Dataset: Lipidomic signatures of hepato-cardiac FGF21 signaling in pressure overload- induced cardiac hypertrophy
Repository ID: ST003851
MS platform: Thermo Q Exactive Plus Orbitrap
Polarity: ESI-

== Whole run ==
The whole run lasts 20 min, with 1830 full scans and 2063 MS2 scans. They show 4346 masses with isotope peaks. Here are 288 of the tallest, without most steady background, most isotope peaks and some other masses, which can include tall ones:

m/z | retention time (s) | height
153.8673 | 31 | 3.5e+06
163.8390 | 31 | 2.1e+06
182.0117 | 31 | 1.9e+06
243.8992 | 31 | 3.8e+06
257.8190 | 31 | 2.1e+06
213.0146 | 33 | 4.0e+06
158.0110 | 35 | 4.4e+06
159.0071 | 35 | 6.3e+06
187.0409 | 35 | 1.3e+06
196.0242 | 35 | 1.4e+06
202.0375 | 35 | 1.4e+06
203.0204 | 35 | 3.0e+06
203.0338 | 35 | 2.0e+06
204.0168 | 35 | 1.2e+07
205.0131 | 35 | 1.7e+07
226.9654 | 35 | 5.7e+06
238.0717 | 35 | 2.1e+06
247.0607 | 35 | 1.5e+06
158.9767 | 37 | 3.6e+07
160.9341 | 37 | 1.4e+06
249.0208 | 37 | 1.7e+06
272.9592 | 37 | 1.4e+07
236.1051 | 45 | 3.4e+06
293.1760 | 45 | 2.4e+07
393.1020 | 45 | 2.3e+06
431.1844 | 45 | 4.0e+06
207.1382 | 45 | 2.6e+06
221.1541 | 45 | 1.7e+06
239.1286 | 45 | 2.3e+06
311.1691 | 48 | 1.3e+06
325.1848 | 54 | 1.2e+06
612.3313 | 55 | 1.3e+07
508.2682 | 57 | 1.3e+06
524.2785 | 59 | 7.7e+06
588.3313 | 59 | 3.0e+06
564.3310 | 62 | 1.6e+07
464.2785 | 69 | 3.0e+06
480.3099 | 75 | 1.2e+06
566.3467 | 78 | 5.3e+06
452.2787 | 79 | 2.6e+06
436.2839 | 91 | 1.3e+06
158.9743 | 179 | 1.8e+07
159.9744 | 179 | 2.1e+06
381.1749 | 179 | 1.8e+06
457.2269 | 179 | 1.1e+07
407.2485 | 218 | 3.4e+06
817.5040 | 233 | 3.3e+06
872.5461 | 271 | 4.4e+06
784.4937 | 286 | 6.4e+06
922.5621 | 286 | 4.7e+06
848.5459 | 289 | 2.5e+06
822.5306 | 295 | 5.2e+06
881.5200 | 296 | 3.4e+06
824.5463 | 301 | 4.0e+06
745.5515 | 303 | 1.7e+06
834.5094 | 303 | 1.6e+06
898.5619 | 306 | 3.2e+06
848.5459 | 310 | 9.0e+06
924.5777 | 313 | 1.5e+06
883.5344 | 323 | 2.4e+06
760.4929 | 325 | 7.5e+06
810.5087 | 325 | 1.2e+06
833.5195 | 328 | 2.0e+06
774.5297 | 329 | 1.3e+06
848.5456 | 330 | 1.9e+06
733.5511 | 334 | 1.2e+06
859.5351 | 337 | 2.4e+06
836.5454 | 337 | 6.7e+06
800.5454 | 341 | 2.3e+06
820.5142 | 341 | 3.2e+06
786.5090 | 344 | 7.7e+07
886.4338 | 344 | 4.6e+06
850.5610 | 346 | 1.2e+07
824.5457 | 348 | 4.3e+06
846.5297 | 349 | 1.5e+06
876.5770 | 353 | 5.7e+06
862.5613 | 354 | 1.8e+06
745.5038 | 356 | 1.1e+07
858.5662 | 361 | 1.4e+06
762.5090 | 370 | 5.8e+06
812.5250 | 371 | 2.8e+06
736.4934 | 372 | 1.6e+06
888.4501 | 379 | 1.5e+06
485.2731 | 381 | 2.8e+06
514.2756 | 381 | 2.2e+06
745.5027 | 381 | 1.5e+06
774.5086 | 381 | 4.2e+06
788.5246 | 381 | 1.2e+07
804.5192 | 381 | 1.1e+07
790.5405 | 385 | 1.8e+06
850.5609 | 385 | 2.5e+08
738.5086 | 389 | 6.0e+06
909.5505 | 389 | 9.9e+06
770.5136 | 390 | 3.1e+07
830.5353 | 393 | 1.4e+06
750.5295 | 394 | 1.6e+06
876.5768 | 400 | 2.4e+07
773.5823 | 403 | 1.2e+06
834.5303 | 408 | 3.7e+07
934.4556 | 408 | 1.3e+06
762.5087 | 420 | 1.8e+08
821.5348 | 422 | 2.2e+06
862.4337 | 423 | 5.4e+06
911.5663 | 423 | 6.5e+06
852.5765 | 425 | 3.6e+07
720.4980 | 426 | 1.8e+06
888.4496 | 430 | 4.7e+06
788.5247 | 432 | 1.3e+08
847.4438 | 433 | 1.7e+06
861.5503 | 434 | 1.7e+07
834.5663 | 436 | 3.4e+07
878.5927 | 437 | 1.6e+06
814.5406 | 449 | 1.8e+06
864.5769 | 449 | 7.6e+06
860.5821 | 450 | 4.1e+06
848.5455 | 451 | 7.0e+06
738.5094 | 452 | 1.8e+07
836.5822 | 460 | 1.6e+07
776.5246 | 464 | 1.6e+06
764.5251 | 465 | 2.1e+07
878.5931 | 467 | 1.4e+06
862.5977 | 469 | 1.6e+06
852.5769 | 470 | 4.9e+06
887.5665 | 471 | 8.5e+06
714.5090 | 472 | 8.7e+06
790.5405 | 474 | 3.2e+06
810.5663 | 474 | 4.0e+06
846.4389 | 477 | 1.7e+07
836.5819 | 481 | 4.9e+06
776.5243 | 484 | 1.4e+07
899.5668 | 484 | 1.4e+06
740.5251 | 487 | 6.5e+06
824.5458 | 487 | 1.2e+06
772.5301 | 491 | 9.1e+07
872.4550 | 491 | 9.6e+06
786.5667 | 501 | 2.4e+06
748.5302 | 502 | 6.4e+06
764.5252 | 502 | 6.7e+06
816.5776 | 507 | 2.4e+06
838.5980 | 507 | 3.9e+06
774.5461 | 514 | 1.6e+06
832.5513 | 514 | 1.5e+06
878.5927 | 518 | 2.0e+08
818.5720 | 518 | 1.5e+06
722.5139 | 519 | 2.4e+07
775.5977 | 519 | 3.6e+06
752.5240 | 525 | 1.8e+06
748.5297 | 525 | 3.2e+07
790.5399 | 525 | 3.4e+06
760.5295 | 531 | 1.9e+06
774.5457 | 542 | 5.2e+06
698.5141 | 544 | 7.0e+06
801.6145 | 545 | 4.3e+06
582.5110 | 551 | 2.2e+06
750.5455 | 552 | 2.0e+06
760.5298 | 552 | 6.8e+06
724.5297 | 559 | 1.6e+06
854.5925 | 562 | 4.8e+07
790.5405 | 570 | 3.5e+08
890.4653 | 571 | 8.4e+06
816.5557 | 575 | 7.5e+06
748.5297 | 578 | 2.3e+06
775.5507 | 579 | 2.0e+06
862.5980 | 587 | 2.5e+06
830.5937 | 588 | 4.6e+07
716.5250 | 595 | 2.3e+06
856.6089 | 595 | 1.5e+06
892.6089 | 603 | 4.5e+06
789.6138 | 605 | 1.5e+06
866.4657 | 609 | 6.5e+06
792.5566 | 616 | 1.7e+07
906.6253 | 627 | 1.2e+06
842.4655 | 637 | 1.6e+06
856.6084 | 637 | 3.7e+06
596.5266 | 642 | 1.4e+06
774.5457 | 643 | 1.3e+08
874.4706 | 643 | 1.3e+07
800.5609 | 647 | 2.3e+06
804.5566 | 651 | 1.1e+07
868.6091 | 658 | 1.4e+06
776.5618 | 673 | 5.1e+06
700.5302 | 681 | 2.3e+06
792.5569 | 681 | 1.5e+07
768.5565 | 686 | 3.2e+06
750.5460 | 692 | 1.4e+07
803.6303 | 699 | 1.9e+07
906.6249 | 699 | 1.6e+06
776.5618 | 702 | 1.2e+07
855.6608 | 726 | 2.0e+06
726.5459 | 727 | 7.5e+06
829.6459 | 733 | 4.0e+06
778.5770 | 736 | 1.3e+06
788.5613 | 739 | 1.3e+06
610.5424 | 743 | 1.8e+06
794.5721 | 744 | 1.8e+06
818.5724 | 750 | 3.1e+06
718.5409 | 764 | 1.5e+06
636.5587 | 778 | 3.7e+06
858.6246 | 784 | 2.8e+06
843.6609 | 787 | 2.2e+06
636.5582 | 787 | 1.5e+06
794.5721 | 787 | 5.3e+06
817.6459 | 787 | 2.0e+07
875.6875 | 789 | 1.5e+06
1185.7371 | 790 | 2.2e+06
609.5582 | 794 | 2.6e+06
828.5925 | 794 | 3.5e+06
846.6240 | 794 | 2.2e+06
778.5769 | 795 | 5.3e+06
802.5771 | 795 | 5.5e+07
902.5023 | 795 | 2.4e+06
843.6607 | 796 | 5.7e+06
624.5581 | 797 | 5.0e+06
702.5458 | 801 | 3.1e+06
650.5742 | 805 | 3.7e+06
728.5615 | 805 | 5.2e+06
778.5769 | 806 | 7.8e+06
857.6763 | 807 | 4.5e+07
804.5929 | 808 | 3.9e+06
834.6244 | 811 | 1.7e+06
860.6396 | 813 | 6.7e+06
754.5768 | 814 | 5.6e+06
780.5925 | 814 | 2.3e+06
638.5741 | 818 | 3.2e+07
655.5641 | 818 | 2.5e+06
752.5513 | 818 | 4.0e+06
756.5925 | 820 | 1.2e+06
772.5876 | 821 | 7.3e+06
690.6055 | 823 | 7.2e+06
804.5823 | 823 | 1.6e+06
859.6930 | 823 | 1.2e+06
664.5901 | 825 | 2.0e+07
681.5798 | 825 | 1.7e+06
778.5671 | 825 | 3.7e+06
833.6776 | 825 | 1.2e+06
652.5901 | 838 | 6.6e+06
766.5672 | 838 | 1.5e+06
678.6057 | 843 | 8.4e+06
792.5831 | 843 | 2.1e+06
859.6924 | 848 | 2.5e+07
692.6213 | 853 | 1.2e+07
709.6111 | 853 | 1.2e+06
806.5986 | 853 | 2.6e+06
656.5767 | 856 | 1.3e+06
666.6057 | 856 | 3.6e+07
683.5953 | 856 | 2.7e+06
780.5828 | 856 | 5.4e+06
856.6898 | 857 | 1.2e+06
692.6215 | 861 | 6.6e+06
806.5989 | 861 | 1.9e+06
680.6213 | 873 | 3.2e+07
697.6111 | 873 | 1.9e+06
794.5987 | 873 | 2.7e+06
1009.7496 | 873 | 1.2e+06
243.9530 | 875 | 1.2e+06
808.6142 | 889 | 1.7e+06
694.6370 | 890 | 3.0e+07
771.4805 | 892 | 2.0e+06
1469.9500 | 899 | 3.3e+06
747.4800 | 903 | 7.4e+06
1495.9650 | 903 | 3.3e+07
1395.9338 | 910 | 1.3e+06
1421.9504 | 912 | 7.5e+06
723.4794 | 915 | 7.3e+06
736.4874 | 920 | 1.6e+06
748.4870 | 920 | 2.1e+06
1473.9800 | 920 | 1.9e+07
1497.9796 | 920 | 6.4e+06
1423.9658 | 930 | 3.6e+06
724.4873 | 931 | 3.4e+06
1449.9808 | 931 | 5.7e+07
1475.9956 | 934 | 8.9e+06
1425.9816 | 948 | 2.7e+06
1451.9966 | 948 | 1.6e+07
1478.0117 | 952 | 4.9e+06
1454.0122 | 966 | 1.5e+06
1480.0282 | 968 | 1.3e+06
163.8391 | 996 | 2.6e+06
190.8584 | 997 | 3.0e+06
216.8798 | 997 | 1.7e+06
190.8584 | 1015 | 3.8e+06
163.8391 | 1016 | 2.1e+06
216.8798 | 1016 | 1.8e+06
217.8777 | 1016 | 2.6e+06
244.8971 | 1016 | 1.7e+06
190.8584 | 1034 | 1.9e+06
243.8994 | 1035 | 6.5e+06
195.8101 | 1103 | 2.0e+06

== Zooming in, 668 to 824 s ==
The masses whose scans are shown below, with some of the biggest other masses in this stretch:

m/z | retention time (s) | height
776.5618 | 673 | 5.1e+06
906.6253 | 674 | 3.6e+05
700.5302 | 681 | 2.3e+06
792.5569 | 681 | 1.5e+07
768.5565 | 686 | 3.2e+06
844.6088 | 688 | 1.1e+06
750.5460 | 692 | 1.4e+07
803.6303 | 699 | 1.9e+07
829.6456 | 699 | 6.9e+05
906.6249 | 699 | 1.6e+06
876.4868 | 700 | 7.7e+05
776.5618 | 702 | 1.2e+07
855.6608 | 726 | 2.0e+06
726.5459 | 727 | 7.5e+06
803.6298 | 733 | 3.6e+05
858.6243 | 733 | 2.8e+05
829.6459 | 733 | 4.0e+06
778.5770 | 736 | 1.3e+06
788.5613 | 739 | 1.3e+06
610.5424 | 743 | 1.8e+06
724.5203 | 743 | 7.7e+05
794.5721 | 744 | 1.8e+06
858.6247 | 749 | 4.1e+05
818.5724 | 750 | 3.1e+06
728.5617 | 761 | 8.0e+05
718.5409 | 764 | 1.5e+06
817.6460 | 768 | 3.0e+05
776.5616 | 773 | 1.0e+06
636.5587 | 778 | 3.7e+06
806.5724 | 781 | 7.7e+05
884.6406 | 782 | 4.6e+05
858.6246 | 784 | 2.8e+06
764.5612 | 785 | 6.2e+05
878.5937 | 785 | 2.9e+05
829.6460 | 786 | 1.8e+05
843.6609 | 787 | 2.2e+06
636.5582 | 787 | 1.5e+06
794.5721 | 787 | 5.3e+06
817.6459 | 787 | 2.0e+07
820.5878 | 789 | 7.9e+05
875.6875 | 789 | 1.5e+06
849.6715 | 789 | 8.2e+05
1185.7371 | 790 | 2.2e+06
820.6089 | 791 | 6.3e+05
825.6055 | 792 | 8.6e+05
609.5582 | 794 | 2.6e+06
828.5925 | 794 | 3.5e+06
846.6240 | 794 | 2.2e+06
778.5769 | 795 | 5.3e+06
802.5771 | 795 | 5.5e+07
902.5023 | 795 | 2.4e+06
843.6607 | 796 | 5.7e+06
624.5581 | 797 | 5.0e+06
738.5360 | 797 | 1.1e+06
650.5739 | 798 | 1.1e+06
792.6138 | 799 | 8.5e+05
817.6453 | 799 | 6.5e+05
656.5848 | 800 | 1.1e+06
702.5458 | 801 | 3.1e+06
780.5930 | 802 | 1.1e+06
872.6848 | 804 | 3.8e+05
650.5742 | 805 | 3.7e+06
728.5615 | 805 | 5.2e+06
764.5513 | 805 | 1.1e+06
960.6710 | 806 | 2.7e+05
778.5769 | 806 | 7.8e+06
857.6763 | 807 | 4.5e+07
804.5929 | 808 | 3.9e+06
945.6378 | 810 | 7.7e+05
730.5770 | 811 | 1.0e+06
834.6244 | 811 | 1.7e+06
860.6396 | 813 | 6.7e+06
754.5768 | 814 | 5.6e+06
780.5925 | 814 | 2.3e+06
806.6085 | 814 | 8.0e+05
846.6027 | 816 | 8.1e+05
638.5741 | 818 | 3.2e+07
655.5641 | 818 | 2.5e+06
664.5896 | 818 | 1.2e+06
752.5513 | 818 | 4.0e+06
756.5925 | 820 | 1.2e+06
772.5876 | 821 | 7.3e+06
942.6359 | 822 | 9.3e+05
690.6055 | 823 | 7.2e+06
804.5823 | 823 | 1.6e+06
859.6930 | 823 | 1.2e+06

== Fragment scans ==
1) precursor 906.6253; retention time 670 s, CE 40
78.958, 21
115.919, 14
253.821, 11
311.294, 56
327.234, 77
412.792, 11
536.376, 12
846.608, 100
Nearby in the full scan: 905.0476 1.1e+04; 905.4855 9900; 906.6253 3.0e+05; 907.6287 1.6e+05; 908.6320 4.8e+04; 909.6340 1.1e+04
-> Ion formula C51H89NO10P-; adduct and structure open.

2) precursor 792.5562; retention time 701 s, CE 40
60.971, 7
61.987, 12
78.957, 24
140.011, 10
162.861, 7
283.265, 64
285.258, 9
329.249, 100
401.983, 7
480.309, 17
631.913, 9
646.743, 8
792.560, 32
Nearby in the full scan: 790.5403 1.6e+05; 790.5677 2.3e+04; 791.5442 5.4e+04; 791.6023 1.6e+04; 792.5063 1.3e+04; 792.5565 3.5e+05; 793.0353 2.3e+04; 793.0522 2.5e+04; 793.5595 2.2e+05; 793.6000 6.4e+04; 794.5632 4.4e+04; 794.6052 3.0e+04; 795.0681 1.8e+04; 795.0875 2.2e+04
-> Level 3: PE 18:0_22:5 | C45H80NO8P | [M-H]-. Chain lengths come from the fragments; sn-positions and double-bond positions are open.
Peaks:
- m/z 792.560 C45H79NO8P- precursor
- m/z 480.309 C23H47NO7P-
- m/z 329.249 C22H33O2-
- m/z 285.258 C21H33-
- m/z 283.265 C18H35O2-
- m/z 140.011 C2H7NO4P-

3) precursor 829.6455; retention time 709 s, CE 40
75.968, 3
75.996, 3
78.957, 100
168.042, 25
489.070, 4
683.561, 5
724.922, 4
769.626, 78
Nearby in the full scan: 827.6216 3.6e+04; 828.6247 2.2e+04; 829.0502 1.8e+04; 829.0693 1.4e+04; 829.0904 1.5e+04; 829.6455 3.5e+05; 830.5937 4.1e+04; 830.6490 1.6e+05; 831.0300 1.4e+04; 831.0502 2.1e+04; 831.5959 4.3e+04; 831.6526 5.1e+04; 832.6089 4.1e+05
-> [M+HCOO]- of SM 40:2;O2, C45H89N2O6P (rule-based lipid annotation). Only the total of carbons and double bonds is known.
Peaks:
- m/z 168.042 C4H11NO4P-

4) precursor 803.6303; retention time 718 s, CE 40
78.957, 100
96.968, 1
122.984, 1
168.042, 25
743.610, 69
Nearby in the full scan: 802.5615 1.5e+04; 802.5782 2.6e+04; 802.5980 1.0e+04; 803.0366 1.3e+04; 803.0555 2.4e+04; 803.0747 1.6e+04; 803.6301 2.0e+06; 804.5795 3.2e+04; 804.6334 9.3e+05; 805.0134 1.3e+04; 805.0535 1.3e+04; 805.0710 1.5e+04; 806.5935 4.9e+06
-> [M+HCOO]- of SM 38:1;O2, C43H87N2O6P (rule-based lipid annotation). Only the total of carbons and double bonds is known.
Peaks:
- m/z 168.042 C4H11NO4P-

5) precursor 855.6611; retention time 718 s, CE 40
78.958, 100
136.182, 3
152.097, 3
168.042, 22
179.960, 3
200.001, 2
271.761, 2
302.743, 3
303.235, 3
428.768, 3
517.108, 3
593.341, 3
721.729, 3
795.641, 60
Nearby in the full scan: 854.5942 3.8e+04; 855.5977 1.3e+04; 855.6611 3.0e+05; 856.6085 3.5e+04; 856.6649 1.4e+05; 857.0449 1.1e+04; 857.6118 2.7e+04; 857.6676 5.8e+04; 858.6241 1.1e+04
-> Lipid: SM 42:3;O2 (C47H91N2O6P, [M+HCOO]-).
Peaks:
- m/z 168.042 C4H11NO4P-

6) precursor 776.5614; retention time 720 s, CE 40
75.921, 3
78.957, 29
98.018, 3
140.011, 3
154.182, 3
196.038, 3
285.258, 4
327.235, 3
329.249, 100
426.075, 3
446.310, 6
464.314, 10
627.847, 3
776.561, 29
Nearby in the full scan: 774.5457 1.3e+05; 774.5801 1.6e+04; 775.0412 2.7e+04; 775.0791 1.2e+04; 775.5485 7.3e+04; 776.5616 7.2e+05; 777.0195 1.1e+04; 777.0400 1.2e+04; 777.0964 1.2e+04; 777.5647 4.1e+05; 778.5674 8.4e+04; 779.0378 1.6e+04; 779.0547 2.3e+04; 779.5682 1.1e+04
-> Likely formula C45H80NO7P ([M-H]-, ion C45H79NO7P-).
Peaks:
- m/z 776.561 C45H79NO7P- precursor
- m/z 464.314 C23H47NO6P-
- m/z 329.249 C22H33O2-
- m/z 285.258 C21H33-

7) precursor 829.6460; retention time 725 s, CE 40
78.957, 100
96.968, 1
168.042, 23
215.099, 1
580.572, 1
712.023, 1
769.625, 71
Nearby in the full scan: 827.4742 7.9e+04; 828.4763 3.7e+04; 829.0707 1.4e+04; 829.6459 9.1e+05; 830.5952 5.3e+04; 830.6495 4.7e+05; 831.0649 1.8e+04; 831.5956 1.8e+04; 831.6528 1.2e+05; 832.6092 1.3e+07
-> SM 40:2;O2, C45H89N2O6P, [M+HCOO]-; sphingomyelin by its class-specific fragments. Sum composition; the individual chains are not resolved.
Peaks:
- m/z 168.042 C4H11NO4P-

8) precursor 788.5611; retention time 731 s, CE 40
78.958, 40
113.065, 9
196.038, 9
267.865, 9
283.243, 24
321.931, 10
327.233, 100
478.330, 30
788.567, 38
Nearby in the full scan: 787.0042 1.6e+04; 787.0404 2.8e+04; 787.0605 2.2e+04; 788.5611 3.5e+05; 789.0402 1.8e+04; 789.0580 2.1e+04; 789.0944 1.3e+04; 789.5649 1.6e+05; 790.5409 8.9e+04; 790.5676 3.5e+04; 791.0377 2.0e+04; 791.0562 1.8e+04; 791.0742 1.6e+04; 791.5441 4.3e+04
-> Likely formula C46H80NO7P ([M-H]-, ion C46H79NO7P-). Class: Glycerophospholipids.
Peaks:
- m/z 788.567 C46H79NO7P- precursor
- m/z 478.330 C24H49NO6P-
- m/z 327.233 C22H31O2-
- m/z 283.243 C21H31-
- m/z 196.038 C5H11NO5P-

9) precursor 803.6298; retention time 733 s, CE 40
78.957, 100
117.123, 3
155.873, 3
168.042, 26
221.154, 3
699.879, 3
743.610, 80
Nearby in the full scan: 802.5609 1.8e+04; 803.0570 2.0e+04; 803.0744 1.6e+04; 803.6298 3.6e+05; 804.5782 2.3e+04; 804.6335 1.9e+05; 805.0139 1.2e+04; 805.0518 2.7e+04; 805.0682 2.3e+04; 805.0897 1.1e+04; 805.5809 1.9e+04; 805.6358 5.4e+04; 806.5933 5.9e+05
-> [M+HCOO]- of SM 38:1;O2, C43H87N2O6P (rule-based lipid annotation). Only the total of carbons and double bonds is known.
Peaks:
- m/z 168.042 C4H11NO4P-

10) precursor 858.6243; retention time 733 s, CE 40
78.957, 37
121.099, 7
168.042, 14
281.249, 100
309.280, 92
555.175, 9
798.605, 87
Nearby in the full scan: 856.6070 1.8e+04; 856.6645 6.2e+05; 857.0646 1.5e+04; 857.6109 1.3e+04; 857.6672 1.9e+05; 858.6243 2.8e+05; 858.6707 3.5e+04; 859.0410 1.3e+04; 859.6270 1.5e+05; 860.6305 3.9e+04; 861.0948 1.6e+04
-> The fragments point to phosphatidylcholine: PC 18:1_20:1, C46H88NO8P, [M+HCOO]-. Chain lengths come from the fragments; sn-positions and double-bond positions are open.
Peaks:
- m/z 309.280 C20H37O2-
- m/z 281.249 C18H33O2-
- m/z 168.042 C4H11NO4P-

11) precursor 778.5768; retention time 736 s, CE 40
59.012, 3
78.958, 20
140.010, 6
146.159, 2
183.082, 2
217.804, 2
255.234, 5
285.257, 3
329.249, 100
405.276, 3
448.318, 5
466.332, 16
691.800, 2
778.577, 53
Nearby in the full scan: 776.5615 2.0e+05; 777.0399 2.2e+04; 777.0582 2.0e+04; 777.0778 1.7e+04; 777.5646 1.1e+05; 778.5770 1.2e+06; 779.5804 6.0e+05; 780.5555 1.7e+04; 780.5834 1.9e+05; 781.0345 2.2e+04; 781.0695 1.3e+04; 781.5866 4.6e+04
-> Likely formula C45H82NO7P ([M-H]-, ion C45H81NO7P-). Class: Glycerophospholipids.
Peaks:
- m/z 778.577 C45H81NO7P- precursor
- m/z 448.318 C23H47NO5P-
- m/z 329.249 C22H33O2-
- m/z 255.234 C16H31O2-

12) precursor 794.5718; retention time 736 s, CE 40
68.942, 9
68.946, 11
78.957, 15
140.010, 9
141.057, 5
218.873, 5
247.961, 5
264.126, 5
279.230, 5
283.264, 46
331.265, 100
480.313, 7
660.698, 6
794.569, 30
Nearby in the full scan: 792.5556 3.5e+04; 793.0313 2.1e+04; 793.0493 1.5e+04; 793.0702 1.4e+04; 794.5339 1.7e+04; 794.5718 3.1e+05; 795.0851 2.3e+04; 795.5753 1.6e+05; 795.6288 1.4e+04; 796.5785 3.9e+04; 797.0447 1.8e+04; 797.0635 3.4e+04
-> PE 18:0_22:4, C45H82NO8P, [M-H]-; phosphatidylethanolamine by its class-specific fragments. Chain lengths come from the fragments; sn-positions and double-bond positions are open.
Peaks:
- m/z 794.569 C45H81NO8P- precursor
- m/z 331.265 C22H35O2-
- m/z 283.264 C18H35O2-

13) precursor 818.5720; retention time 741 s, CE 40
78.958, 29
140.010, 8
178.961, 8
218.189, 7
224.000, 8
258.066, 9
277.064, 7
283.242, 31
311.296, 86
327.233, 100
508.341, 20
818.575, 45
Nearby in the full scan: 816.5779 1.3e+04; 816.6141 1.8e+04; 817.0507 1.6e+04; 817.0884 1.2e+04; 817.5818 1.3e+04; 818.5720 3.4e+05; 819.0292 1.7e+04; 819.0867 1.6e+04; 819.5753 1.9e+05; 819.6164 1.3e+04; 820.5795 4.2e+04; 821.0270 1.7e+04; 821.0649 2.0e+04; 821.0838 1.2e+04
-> Likely formula C47H82NO8P ([M-H]-, ion C47H81NO8P-). Class: Glycerophospholipids.
Peaks:
- m/z 818.575 C47H81NO8P- precursor
- m/z 327.233 C22H31O2-
- m/z 311.296 C20H39O2-
- m/z 283.242 C21H31-

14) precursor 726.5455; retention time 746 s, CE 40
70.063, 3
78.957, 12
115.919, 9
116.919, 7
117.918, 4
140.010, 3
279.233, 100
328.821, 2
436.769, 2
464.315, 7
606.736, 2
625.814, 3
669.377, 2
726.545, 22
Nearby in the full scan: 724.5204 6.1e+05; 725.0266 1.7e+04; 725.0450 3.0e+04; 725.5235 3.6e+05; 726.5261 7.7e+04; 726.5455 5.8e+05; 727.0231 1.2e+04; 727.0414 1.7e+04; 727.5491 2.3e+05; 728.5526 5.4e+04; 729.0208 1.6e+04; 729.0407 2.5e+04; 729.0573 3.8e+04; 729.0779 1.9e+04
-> Likely formula C41H78NO7P ([M-H]-, ion C41H77NO7P-). Class: Glycerophospholipids.
Peaks:
- m/z 726.545 C41H77NO7P- precursor
- m/z 464.315 C23H47NO6P-
- m/z 279.233 C18H31O2-

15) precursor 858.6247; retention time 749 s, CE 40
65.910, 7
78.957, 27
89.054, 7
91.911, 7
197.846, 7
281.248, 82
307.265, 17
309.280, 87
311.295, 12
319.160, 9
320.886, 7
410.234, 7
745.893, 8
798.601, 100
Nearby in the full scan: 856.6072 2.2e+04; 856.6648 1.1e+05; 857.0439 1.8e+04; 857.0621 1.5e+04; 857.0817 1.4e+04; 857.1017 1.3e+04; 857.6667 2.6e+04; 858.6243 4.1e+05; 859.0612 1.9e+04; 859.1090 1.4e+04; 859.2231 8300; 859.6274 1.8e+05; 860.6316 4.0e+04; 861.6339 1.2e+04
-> phosphatidylcholine; PC 18:1_20:1; C46H88NO8P; [M+HCOO]-.
Peaks:
- m/z 798.601 C45H85NO8P- (C2H4O2 lost)
- m/z 410.234 C25H32NO4-
- m/z 311.295 C20H39O2-
- m/z 309.280 C20H37O2-
- m/z 281.248 C18H33O2-

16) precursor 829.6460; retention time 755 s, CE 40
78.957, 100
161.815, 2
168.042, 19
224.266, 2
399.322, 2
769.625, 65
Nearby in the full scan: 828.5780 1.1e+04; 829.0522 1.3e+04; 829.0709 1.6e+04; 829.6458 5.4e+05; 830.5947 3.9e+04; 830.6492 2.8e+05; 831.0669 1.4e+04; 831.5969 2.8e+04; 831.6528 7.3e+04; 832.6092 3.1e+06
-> [M+HCOO]- of SM 40:2;O2, C45H89N2O6P (rule-based lipid annotation).
Peaks:
- m/z 769.625 C44H86N2O6P- (C2H4O2 lost)
- m/z 168.042 C4H11NO4P-

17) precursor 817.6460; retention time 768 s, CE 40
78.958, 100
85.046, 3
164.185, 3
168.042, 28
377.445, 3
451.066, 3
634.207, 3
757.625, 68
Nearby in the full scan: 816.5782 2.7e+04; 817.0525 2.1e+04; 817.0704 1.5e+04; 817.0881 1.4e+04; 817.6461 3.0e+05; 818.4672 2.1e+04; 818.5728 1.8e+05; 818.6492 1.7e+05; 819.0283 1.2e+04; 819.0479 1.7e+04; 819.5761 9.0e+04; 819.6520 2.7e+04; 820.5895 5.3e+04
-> sphingomyelin; SM 39:1;O2; C44H89N2O6P; [M+HCOO]-.
Peaks:
- m/z 757.625 C43H86N2O6P- (C2H4O2 lost)
- m/z 168.042 C4H11NO4P-

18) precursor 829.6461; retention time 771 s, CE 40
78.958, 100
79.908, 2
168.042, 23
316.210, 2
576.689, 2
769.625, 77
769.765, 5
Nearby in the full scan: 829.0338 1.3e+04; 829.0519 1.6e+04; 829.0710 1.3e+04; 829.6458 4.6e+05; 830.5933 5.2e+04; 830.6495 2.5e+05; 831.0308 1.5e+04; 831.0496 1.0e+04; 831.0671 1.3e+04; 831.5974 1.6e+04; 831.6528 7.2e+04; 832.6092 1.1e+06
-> [M+HCOO]- of SM 40:2;O2, C45H89N2O6P (rule-based lipid annotation).
Peaks:
- m/z 168.042 C4H11NO4P-

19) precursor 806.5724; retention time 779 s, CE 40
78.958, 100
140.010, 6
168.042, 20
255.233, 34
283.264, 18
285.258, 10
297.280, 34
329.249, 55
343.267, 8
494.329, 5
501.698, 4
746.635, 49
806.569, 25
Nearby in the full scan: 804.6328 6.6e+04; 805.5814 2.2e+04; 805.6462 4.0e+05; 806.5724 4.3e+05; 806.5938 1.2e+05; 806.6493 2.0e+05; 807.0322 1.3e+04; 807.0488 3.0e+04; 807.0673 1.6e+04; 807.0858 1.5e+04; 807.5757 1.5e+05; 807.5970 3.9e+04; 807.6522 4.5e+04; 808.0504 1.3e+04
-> Fragments are those of a phosphatidylethanolamine. Mass fits PE 19:0_22:5, C46H82NO8P, as [M-H]-.
Peaks:
- m/z 806.569 C46H81NO8P- precursor
- m/z 329.249 C22H33O2-
- m/z 297.280 C19H37O2-
- m/z 285.258 C21H33-
- m/z 283.264 C18H35O2-
- m/z 255.233 C16H31O2-
- m/z 168.042 C4H11NO4P-

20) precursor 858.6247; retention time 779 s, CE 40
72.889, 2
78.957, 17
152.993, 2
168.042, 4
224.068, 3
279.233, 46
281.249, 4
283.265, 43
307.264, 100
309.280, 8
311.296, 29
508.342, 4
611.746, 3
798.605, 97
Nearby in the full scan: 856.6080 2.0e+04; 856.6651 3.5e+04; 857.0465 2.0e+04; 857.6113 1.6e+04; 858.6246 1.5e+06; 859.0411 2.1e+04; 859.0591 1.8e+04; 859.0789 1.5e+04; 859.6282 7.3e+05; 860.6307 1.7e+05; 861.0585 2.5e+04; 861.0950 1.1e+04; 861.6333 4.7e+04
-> [M+HCOO]- of PC 38:2, C46H88NO8P (rule-based lipid annotation).
Peaks:
- m/z 311.296 C20H39O2-
- m/z 309.280 C20H37O2-
- m/z 307.264 C20H35O2-
- m/z 283.265 C18H35O2-
- m/z 279.233 C18H31O2-

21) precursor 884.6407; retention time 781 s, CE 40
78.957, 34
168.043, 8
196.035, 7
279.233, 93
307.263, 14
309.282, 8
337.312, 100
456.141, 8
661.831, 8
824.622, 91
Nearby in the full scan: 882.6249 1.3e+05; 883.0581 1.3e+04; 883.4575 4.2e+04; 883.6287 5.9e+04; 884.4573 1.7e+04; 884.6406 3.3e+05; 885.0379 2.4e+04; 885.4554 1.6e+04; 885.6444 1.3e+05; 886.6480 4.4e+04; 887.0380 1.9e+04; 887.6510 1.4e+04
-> phosphatidylcholine; PC 18:2_22:1; C48H90NO8P; [M+HCOO]-.
Peaks:
- m/z 307.263 C20H35O2-
- m/z 279.233 C18H31O2-
- m/z 168.043 C4H11NO4P-

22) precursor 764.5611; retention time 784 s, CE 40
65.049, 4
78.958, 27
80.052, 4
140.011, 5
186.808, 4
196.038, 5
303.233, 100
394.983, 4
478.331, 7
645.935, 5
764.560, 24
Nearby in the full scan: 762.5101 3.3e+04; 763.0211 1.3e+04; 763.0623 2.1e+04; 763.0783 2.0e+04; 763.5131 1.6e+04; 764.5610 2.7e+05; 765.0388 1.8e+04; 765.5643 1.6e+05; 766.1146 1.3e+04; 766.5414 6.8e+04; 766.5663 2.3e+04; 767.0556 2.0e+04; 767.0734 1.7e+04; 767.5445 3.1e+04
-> Likely formula C44H80NO7P ([M-H]-, ion C44H79NO7P-). Class: Glycerophospholipids.
Peaks:
- m/z 764.560 C44H79NO7P- precursor
- m/z 478.331 C24H49NO6P-
- m/z 303.233 C20H31O2-
- m/z 196.038 C5H11NO5P-

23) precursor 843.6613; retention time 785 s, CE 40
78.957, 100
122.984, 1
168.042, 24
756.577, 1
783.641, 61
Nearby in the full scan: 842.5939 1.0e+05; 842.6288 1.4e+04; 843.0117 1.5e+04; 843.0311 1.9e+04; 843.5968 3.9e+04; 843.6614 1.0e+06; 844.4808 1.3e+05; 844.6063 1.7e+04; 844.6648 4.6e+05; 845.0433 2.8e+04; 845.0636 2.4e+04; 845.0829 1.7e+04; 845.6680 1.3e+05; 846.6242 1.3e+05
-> sphingomyelin; SM 41:2;O2; C46H91N2O6P; [M+HCOO]-. Sum composition; the individual chains are not resolved.
Peaks:
- m/z 783.641 C45H88N2O6P- (C2H4O2 lost)
- m/z 168.042 C4H11NO4P-

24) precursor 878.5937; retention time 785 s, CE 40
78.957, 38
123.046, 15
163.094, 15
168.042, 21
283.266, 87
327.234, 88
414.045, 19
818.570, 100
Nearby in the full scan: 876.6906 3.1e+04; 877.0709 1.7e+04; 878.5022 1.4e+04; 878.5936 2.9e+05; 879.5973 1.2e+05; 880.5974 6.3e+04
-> Likely formula C48H84NO8P ([M+HCOO]-, ion C49H85NO10P-). Class: Glycerophospholipids.
Peaks:
- m/z 818.570 C47H81NO8P- (C2H4O2 lost)
- m/z 327.234 C22H31O2-
- m/z 168.042 C4H11NO4P-
- m/z 123.046 C7H7O2-

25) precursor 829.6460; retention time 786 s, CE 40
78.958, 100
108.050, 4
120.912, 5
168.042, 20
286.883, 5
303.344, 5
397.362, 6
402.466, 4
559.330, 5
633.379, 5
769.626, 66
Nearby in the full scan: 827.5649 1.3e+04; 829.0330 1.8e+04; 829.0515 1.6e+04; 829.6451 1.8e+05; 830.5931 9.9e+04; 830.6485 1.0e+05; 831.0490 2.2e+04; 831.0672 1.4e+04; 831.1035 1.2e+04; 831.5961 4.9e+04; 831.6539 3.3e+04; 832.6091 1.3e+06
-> Lipid: SM 40:2;O2 (C45H89N2O6P, [M+HCOO]-).
Peaks:
- m/z 168.042 C4H11NO4P-

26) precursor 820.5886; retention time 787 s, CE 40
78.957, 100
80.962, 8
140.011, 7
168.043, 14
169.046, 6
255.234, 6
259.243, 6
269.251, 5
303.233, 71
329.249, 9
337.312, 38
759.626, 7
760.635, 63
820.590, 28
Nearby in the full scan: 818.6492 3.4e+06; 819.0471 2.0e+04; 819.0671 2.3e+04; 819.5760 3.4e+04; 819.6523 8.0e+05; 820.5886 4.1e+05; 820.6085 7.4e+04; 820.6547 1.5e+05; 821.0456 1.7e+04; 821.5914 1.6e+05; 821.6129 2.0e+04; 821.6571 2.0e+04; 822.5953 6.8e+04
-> phosphatidylethanolamine; PE 20:4_22:1; C47H84NO8P; [M-H]-.
Peaks:
- m/z 820.590 C47H83NO8P- precursor
- m/z 329.249 C22H33O2-
- m/z 303.233 C20H31O2-
- m/z 259.243 C19H31-
- m/z 255.234 C16H31O2-
- m/z 168.043 C4H11NO4P-
- m/z 140.011 C2H7NO4P-

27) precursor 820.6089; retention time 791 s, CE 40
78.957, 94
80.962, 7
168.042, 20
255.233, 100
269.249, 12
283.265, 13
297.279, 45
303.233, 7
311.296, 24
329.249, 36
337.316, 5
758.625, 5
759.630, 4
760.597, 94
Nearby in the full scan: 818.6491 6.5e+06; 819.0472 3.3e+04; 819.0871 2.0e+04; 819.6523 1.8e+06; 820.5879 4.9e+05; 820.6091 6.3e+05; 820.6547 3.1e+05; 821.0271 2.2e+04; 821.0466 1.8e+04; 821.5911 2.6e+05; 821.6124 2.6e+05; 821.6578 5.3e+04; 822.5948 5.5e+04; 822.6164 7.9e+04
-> Likely formula C43H86NO8P ([M+HCOO]-, ion C44H87NO10P-). Class: Glycerophospholipids.
Peaks:
- m/z 329.249 C22H33O2-
- m/z 311.296 C20H39O2-
- m/z 303.233 C20H31O2-
- m/z 297.279 C19H37O2-
- m/z 269.249 C17H33O2-
- m/z 255.233 C16H31O2-
- m/z 168.042 C4H11NO4P-

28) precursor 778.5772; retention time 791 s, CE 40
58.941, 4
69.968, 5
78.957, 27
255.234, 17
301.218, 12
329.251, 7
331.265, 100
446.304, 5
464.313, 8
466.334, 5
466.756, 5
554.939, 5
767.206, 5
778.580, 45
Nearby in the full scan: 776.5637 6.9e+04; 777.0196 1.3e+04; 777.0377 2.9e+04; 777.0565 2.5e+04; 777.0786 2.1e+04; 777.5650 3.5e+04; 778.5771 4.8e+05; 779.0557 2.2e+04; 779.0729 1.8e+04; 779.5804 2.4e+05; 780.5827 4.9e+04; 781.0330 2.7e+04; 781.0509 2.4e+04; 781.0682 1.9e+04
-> Likely formula C45H82NO7P ([M-H]-, ion C45H81NO7P-). Class: Glycerophospholipids.
Peaks:
- m/z 778.580 C45H81NO7P- precursor
- m/z 446.304 C23H45NO5P-
- m/z 301.218 C20H29O2-
- m/z 255.234 C16H31O2-

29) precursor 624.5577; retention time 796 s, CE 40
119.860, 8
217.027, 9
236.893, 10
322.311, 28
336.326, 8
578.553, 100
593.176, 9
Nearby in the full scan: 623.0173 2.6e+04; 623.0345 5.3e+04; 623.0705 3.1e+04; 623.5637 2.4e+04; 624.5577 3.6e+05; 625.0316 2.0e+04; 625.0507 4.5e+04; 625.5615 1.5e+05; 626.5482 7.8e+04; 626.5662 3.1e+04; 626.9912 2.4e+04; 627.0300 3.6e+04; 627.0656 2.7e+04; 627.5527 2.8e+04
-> Ion formula C38H74NO5-; adduct and structure open. Class: Sphingolipids.
Peaks:
- m/z 578.553 C37H72NO3- (CH2O2 lost)
- m/z 322.311 C21H40NO-

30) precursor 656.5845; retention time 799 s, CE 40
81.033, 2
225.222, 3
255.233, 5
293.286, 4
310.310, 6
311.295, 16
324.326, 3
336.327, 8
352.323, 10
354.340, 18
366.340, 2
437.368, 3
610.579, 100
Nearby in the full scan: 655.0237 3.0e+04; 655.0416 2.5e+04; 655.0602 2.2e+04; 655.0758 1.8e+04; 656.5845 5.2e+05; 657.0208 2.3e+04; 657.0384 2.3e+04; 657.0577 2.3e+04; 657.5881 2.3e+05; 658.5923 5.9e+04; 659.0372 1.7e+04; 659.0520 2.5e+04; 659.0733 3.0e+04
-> Ion formula C39H78NO6-; adduct and structure open. Class: Sphingolipids.
Peaks:
- m/z 610.579 C38H76NO4- (CH2O2 lost)
- m/z 336.327 C22H42NO-
- m/z 311.295 C20H39O2-
- m/z 255.233 C16H31O2-

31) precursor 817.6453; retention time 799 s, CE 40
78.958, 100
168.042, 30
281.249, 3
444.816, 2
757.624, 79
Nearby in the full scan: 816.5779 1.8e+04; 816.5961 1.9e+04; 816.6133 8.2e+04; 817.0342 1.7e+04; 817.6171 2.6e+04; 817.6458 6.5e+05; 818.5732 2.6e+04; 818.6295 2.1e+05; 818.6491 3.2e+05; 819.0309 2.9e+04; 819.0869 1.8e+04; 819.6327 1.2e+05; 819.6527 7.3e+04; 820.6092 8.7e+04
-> Fragments are those of a sphingomyelin. Mass fits SM 39:1;O2, C44H89N2O6P, as [M+HCOO]-. Only the total of carbons and double bonds is known.
Peaks:
- m/z 757.624 C43H86N2O6P- (C2H4O2 lost)
- m/z 168.042 C4H11NO4P-

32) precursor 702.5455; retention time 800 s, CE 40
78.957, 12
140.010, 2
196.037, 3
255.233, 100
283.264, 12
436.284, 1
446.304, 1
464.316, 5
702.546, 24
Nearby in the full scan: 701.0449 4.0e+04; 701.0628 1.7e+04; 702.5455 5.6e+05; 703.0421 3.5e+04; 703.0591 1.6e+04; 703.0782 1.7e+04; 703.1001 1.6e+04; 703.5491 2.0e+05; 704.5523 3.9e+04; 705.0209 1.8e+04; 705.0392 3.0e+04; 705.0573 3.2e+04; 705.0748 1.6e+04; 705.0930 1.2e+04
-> Ion formula C39H77NO7P-; adduct and structure open. Class: Glycerophospholipids.
Peaks:
- m/z 702.546 C39H77NO7P- precursor
- m/z 464.316 C23H47NO6P-
- m/z 283.264 C18H35O2-
- m/z 255.233 C16H31O2-

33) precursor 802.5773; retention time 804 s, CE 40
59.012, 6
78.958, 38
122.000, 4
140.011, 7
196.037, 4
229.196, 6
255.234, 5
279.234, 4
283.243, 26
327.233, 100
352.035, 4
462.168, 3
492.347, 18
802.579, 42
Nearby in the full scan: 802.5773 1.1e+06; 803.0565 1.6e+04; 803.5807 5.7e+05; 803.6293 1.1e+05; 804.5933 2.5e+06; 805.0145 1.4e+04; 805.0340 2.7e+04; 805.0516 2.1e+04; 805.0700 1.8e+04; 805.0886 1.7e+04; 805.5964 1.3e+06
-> Likely formula C47H82NO7P ([M-H]-, ion C47H81NO7P-). Class: Glycerophospholipids.
Peaks:
- m/z 802.579 C47H81NO7P- precursor
- m/z 327.233 C22H31O2-
- m/z 283.243 C21H31-
- m/z 279.234 C18H31O2-
- m/z 229.196 C17H25-
- m/z 196.037 C5H11NO5P-

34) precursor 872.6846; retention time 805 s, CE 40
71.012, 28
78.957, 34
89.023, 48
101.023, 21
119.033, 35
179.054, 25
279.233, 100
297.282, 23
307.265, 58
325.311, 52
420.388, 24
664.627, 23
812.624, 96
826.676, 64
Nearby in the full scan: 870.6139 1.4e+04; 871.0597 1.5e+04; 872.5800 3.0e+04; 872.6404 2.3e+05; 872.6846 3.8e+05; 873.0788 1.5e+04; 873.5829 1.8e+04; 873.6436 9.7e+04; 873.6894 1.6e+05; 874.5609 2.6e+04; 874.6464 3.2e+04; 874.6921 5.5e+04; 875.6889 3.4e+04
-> Ion formula C49H94NO11-; adduct and structure open.
Peaks:
- m/z 826.676 C48H92NO9- (CH2O2 lost)
- m/z 812.624 C46H86NO10- (C3H8O lost)
- m/z 325.311 C21H41O2-
- m/z 307.265 C20H35O2-
- m/z 279.233 C18H31O2-

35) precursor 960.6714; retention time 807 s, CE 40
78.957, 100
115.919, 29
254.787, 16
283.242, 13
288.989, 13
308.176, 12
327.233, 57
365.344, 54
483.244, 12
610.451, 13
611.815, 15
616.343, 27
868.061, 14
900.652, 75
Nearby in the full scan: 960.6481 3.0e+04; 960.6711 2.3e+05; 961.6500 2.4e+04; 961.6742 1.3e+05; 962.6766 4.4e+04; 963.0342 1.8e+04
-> phosphatidylcholine; PC 22:6_24:1; C54H94NO8P; [M+HCOO]-. Double-bond positions are not determined.
Peaks:
- m/z 327.233 C22H31O2-

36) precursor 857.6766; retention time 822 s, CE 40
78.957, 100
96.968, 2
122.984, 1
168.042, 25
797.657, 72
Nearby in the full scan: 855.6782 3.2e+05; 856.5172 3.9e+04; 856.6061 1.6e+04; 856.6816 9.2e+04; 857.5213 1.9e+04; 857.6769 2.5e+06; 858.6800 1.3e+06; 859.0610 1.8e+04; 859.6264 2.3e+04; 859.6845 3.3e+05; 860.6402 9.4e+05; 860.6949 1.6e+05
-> Lipid: SM 42:2;O2 (C47H93N2O6P, [M+HCOO]-).
Peaks:
- m/z 168.042 C4H11NO4P-

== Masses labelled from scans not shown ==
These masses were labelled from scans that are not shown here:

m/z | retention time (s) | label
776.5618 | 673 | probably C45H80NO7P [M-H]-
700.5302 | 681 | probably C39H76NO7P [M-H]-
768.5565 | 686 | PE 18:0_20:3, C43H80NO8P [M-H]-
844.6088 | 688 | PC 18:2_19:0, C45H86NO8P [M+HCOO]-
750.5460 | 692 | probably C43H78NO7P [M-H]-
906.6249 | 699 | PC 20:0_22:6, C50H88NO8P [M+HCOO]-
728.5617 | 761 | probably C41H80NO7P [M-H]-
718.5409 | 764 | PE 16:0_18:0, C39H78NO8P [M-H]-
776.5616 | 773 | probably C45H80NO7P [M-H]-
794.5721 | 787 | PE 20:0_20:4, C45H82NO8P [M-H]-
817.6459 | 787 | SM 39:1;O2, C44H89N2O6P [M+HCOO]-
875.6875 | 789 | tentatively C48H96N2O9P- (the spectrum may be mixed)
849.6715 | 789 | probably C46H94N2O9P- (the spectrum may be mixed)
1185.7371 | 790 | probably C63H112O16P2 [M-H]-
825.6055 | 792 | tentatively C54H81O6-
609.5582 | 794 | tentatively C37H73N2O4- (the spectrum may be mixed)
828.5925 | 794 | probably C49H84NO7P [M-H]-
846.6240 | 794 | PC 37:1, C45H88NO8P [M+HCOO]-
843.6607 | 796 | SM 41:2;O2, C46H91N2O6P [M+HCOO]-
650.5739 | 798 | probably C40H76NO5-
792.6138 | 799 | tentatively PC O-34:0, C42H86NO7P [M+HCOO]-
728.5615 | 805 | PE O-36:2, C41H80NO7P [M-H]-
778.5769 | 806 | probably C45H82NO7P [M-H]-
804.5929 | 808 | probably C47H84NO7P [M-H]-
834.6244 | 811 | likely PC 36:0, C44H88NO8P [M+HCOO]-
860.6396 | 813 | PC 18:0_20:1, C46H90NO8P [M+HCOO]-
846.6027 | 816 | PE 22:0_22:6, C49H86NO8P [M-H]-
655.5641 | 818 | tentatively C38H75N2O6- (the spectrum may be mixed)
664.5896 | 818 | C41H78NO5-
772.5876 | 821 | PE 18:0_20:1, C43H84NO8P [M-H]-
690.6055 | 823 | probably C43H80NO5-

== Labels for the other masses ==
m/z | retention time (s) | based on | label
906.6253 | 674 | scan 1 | probably C51H89NO10P-
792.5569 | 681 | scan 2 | PE 18:0_22:5, C45H80NO8P [M-H]-
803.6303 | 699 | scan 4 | SM 38:1;O2, C43H87N2O6P [M+HCOO]-
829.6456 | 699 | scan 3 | SM 40:2;O2, C45H89N2O6P [M+HCOO]-
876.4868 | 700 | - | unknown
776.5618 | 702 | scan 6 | probably C45H80NO7P [M-H]-
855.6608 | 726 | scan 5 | SM 42:3;O2, C47H91N2O6P [M+HCOO]-
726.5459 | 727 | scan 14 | probably C41H78NO7P [M-H]-
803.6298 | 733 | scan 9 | SM 38:1;O2, C43H87N2O6P [M+HCOO]-
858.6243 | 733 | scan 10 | PC 18:1_20:1, C46H88NO8P [M+HCOO]-
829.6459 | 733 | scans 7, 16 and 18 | SM 40:2;O2, C45H89N2O6P [M+HCOO]-
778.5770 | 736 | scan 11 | probably C45H82NO7P [M-H]-
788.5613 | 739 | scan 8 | probably C46H80NO7P [M-H]-
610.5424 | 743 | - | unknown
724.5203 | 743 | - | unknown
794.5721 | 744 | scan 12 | PE 18:0_22:4, C45H82NO8P [M-H]-
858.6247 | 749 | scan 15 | PC 18:1_20:1, C46H88NO8P [M+HCOO]-
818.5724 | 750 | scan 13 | probably C47H82NO8P [M-H]-
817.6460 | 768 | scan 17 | SM 39:1;O2, C44H89N2O6P [M+HCOO]-
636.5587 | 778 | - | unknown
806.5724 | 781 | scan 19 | PE 19:0_22:5, C46H82NO8P [M-H]-
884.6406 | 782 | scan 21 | PC 18:2_22:1, C48H90NO8P [M+HCOO]-
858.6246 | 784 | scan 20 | PC 38:2, C46H88NO8P [M+HCOO]-
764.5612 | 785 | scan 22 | probably C44H80NO7P [M-H]-
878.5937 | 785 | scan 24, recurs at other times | probably C48H84NO8P [M+HCOO]- (perhaps background, or a peak's tail)
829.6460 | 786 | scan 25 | SM 40:2;O2, C45H89N2O6P [M+HCOO]-
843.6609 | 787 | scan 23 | SM 41:2;O2, C46H91N2O6P [M+HCOO]-
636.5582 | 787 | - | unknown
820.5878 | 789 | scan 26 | PE 20:4_22:1, C47H84NO8P [M-H]-
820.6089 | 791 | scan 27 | probably C43H86NO8P [M+HCOO]-
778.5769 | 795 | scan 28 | probably C45H82NO7P [M-H]-
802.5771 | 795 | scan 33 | probably C47H82NO7P [M-H]-
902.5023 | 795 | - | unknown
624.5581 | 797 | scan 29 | C38H74NO5-
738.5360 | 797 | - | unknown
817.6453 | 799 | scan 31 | SM 39:1;O2, C44H89N2O6P [M+HCOO]-
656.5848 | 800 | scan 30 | C39H78NO6-
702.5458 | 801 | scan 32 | C39H77NO7P-
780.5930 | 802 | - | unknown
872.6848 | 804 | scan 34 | C49H94NO11-
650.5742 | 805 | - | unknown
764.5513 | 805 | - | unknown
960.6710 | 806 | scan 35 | PC 22:6_24:1, C54H94NO8P [M+HCOO]-
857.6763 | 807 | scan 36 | SM 42:2;O2, C47H93N2O6P [M+HCOO]-
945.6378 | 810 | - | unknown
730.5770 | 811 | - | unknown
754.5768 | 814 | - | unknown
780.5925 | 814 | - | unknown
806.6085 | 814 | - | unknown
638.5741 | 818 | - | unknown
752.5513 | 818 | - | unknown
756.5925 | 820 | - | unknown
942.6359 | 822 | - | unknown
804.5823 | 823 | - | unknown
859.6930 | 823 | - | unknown